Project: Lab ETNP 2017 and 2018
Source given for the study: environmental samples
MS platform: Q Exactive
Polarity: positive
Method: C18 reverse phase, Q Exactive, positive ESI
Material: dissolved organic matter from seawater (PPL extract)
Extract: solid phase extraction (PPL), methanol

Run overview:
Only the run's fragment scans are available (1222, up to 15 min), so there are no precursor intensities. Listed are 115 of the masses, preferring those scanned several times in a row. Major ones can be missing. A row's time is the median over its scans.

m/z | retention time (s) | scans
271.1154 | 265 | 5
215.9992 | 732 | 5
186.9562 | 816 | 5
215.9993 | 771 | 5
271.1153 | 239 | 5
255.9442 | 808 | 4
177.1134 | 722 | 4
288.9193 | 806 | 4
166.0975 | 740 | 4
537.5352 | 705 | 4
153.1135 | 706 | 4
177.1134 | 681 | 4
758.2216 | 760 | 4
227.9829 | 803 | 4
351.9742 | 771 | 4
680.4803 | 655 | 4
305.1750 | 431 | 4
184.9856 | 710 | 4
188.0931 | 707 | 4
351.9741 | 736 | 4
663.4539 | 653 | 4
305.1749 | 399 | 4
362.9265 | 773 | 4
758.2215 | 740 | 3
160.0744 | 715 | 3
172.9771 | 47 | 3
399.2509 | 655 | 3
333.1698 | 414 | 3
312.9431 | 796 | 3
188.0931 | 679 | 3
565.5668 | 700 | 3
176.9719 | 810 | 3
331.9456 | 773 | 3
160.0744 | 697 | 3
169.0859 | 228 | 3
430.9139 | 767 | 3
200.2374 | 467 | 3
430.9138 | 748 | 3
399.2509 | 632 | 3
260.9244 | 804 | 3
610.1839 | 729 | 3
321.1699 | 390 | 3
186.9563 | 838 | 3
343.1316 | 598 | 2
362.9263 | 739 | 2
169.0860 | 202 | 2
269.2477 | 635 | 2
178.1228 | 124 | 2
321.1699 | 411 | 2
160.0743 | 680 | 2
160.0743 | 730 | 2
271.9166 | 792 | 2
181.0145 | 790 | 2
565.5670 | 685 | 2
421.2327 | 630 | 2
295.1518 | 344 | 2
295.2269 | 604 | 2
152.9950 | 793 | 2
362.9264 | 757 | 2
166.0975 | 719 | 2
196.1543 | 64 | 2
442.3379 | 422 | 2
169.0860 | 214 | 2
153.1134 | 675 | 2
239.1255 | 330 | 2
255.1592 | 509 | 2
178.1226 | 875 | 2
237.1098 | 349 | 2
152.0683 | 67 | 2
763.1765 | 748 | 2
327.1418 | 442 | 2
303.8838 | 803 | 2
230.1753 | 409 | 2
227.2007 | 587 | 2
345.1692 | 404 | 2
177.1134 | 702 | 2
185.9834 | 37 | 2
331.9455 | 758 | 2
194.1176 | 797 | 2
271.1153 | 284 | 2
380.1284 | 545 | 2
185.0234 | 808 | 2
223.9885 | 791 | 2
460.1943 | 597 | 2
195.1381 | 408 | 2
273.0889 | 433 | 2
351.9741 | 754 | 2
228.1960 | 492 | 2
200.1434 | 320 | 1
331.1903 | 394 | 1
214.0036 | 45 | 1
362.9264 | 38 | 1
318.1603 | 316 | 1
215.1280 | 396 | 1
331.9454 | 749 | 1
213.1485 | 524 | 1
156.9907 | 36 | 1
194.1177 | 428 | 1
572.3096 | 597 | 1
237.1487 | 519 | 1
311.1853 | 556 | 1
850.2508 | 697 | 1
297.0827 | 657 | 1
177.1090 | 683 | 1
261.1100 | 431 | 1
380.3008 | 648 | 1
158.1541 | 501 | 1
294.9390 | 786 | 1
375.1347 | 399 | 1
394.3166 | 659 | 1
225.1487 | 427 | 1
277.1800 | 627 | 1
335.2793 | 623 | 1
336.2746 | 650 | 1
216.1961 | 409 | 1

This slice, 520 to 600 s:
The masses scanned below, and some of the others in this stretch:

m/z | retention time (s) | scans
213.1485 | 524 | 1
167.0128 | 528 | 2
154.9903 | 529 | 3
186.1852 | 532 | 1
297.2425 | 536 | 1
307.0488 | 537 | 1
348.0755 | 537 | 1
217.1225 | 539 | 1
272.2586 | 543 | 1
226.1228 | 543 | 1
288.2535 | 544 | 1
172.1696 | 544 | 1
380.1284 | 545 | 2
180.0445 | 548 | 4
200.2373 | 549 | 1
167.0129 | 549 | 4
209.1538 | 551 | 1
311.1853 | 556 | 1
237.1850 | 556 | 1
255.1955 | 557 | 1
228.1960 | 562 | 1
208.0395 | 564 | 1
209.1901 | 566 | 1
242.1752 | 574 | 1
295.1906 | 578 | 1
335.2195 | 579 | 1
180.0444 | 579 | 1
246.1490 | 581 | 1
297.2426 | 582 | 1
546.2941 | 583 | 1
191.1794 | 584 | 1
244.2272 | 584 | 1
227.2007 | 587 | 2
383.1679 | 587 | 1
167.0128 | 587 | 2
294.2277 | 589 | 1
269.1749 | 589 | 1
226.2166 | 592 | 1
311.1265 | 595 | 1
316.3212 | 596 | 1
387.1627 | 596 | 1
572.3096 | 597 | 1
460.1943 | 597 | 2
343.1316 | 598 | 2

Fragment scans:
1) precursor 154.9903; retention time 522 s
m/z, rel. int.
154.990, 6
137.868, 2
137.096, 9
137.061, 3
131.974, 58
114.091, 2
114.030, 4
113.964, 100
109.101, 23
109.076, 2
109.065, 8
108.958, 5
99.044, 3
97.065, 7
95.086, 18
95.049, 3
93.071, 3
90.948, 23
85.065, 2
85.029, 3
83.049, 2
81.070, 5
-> Reads as iron adduct ion (FeC4H7N2O+). (p = 0.92)

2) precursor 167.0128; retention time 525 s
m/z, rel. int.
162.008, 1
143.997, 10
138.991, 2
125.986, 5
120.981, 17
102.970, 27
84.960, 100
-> Reads as inorganic or metal-containing ion. (p = 0.80)

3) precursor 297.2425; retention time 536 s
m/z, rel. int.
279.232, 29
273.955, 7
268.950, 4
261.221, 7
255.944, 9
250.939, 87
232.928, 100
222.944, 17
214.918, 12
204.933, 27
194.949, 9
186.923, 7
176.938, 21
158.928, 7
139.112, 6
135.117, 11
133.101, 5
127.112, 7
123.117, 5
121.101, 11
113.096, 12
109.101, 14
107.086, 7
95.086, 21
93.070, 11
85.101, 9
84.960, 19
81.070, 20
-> Composition C18H33O3+; not identified further. Much of the strong signal is not assigned to this ion.

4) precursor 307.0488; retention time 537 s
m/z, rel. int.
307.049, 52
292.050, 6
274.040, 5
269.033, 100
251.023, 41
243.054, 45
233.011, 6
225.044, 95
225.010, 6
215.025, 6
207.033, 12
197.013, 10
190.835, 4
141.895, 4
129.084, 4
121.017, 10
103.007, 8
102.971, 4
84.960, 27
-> Reads as metal adduct ion. (p = 0.87)

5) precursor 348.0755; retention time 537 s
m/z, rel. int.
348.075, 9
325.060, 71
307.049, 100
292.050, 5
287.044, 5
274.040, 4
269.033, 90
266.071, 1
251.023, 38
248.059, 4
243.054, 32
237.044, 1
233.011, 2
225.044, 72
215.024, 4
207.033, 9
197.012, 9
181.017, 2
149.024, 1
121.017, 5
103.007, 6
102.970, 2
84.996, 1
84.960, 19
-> Reads as metal adduct ion. (p = 0.64)

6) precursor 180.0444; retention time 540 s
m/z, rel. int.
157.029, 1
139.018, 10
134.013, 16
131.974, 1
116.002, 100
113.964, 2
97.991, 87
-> Reads as calcium adduct ion (CaC6H10N3O+). (p = 0.79)

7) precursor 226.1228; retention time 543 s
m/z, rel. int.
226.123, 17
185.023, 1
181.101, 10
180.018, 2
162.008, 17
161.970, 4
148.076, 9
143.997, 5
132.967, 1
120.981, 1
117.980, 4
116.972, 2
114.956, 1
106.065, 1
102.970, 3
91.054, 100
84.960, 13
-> Best ion formula, uncertain: C15H16NO+. (p = 0.82).
Fragment ions: 91.054 C7H7+ | 148.076 C9H10NO+ | 181.101 C14H13+ | 226.123 C15H16NO+ (precursor)

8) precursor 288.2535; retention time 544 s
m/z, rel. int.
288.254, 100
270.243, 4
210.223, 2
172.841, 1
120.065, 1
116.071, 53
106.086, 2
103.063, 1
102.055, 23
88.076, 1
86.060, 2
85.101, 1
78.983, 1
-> Tentatively 2-(dodecylamino)-3-hydroxybutanoic acid, CCCCCCCCCCCCNC(C(=O)O)C(C)O or a related isomer (C16H33NO3, [M+H]+). (p = 0.59).
Fragment ions: 102.055 C4H8NO2+ | 106.086 C4H12NO2+ | 116.071 C5H10NO2+ | 270.243 C16H32NO2+ | 288.254 C16H34NO3+ (precursor)

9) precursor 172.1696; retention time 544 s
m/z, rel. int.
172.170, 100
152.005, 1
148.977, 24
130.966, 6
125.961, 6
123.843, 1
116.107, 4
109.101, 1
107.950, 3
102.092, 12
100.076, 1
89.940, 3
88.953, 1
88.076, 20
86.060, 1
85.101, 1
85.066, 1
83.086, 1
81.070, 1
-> Ion C10H22NO+, likely [M+H]+ of C10H21NO; structure open.

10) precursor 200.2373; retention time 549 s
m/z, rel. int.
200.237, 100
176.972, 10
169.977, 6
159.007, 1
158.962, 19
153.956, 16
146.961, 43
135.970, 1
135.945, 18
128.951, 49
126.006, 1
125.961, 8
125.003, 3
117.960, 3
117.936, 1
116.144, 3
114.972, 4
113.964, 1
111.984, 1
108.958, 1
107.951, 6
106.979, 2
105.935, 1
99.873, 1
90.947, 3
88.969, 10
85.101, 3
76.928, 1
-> Best ion formula, uncertain: C13H30N+. The call may need more than this one scan. Much of the strong signal is not assigned to this ion.

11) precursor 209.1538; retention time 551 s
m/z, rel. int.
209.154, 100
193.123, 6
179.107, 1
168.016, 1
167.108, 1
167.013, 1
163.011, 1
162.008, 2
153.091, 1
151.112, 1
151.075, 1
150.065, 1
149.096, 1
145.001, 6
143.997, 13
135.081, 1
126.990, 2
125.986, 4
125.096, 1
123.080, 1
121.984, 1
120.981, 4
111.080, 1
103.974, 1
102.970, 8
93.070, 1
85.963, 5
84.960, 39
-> Composition C13H21O2+; not identified further. This scan alone may not settle the call.

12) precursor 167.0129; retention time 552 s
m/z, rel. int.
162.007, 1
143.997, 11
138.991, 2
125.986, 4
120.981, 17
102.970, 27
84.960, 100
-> Reads as inorganic or metal-containing ion. (p = 0.80)

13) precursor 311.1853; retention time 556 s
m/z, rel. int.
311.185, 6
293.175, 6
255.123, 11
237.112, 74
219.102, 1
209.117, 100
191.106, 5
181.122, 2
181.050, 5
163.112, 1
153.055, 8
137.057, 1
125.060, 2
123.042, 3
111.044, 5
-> Ion C17H27O5+, likely [M+H]+ of C17H26O5; structure open. (p = 0.83).
Fragment ions: 111.044 C6H7O2+ | 153.055 C8H9O3+ | 181.050 C9H9O4+ | 191.106 C12H15O2+ | 209.117 C12H17O3+ | 237.112 C13H17O4+ | 255.123 C13H19O5+ | 293.175 C17H25O4+ | 311.185 C17H27O5+ (precursor)

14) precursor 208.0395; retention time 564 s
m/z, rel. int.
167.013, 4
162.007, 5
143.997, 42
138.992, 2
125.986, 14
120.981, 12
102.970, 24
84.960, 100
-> Reads as calcium adduct ion (CaC7H10N3O2+). (p = 0.80)

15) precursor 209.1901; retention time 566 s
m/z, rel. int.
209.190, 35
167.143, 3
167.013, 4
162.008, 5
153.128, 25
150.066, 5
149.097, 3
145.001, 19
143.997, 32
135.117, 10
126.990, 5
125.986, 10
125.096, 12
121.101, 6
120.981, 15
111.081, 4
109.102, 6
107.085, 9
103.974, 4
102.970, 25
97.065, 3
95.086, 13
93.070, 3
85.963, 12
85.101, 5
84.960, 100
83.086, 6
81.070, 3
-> Composition C14H25O+; not identified further. Much of the strong signal is not assigned to this ion.

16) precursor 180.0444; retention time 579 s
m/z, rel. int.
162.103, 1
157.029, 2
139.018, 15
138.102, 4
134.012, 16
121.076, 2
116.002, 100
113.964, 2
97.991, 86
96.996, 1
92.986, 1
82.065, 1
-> Reads as calcium adduct ion (CaC6H10N3O+). (p = 0.90)

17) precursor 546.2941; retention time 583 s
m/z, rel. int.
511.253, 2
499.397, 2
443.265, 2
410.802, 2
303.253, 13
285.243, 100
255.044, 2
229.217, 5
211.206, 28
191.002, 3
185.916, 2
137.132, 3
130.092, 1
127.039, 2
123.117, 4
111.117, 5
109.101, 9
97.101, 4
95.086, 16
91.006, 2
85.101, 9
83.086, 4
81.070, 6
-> A weak lead: SQMG 14:0, C23H44O11S, [M+NH4]+. (p = 0.67).
Fragment ions: 81.070 C6H9+ | 83.086 C6H11+ | 85.101 C6H13+ | 95.086 C7H11+ | 97.101 C7H13+ | 109.101 C8H13+ | 111.117 C8H15+ | 123.117 C9H15+ | 211.206 C14H27O+ | 229.217 C14H29O2+ | 285.243 C17H33O3+ | 303.253 C17H35O4+

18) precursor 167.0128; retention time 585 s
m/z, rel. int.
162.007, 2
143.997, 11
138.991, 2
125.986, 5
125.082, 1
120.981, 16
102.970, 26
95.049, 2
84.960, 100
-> Reads as inorganic or metal-containing ion. (p = 0.80)

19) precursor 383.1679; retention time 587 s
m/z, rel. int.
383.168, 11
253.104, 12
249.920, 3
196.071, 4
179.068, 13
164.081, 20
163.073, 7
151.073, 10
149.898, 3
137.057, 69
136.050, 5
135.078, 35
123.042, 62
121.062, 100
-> Best ion formula, uncertain: C17H28NaO8+. This scan alone may not settle the call. (p = 0.71).
Fragment ions: 121.062 C6H10NaO+ | 123.042 C5H8NaO2+ | 135.078 C7H12NaO+ | 137.057 C6H10NaO2+ | 151.073 C7H12NaO2+ | 163.073 C8H12NaO2+ | 179.068 C8H12NaO3+ | 253.104 C11H18NaO5+ | 383.168 C17H28NaO8+ (precursor)

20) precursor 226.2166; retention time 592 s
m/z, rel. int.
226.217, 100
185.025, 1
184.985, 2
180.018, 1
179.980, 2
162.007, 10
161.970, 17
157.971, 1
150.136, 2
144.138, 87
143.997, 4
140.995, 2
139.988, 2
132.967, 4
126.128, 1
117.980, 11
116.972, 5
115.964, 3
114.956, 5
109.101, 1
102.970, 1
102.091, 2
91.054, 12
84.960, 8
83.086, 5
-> Ion C14H28NO+, likely [M+H]+ of C14H27NO; structure open. (p = 0.82).
Chance of each structure for C14H27NO [M+H]+: N-cyclohexyloctanamide, CCCCCCCC(=O)NC1CCCCC1 0.09 | N-cyclohexyl-N-methylheptanamide, CCCCCCC(=O)N(C)C1CCCCC1 0.04 | none of these 0.87
Fragment ions: 83.086 C6H11+ | 91.054 C7H7+ | 144.138 C8H18NO+ | 226.217 C14H28NO+ (precursor)

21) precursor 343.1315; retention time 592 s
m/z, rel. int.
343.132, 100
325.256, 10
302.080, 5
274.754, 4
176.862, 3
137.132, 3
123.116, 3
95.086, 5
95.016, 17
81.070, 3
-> Small ions: 95.086 C7H11+, 81.070 C6H9+. No formula scored well. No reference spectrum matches.

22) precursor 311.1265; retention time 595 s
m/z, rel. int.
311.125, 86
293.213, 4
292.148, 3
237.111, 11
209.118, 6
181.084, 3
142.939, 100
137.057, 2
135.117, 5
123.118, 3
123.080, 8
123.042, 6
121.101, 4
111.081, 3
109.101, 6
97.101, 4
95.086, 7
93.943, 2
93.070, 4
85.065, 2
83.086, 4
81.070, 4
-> Small ions: 123.080 C8H11O+, 109.101 C8H13+, 95.086 C7H11+. No formula scored well. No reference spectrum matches.

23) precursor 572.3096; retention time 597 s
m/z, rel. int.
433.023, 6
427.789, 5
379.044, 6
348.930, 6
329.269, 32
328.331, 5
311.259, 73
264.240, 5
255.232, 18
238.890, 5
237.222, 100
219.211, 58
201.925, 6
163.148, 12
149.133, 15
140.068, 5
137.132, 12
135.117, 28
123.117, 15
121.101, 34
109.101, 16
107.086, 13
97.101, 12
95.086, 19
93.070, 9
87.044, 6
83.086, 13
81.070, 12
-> Likely the lipid SQMG 16:1 (C25H46O11S, [M+NH4]+). (p = 0.78).
Fragment ions: 81.070 C6H9+ | 83.086 C6H11+ | 87.044 C4H7O2+ | 93.070 C7H9+ | 95.086 C7H11+ | 97.101 C7H13+ | 107.086 C8H11+ | 109.101 C8H13+ | 121.101 C9H13+ | 123.117 C9H15+ | 135.117 C10H15+ | 137.132 C10H17+ | 149.133 C11H17+ | 163.148 C12H19+ | 219.211 C16H27+ | 237.222 C16H29O+ | 255.232 C16H31O2+ | 311.259 C19H35O3+ | 329.269 C19H37O4+

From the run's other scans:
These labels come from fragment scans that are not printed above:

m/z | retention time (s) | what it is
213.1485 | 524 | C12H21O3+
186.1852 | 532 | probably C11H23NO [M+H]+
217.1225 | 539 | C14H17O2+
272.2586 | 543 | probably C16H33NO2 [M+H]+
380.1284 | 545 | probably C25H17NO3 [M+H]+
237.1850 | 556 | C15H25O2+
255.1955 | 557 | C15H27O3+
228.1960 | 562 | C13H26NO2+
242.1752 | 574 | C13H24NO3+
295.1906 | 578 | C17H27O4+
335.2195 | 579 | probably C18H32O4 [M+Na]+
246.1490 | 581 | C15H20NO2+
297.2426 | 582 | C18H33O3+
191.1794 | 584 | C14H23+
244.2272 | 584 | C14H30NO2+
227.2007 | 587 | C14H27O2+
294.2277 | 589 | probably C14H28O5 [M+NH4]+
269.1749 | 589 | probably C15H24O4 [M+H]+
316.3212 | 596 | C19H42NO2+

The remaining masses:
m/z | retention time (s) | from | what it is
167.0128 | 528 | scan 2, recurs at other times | probably an inorganic or metal-containing ion (perhaps background, or a peak's tail)
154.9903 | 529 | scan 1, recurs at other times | probably an iron adduct ion (perhaps background, or a peak's tail)
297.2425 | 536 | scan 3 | probably C18H33O3+ (the spectrum may be mixed)
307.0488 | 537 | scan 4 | probably a metal adduct ion
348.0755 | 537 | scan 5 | probably a metal adduct ion
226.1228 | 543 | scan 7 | tentatively C15H16NO+
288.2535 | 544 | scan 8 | tentatively 2-(dodecylamino)-3-hydroxybutanoic acid or an isomer, C16H33NO3 [M+H]+
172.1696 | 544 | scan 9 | probably C10H21NO [M+H]+
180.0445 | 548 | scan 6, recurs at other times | probably a calcium adduct ion (perhaps background, or a peak's tail)
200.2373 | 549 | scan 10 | tentatively C13H30N+ (the spectrum may be mixed)
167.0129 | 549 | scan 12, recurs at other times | probably an inorganic or metal-containing ion (perhaps background, or a peak's tail)
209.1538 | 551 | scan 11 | probably C13H21O2+
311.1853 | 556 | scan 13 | probably C17H26O5 [M+H]+
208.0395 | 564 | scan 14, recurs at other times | probably a calcium adduct ion (perhaps background, or a peak's tail)
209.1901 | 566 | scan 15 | probably C14H25O+ (the spectrum may be mixed)
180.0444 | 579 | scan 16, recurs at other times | probably a calcium adduct ion (perhaps background, or a peak's tail)
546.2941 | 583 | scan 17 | tentatively SQMG 14:0, C23H44O11S [M+NH4]+
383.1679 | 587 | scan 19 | tentatively C17H28NaO8+
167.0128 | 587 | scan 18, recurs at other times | probably an inorganic or metal-containing ion (perhaps background, or a peak's tail)
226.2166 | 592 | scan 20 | probably C14H27NO [M+H]+
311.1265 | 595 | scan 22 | unknown
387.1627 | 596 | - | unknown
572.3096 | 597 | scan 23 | likely SQMG 16:1, C25H46O11S [M+NH4]+
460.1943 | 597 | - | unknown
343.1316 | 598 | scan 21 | unknown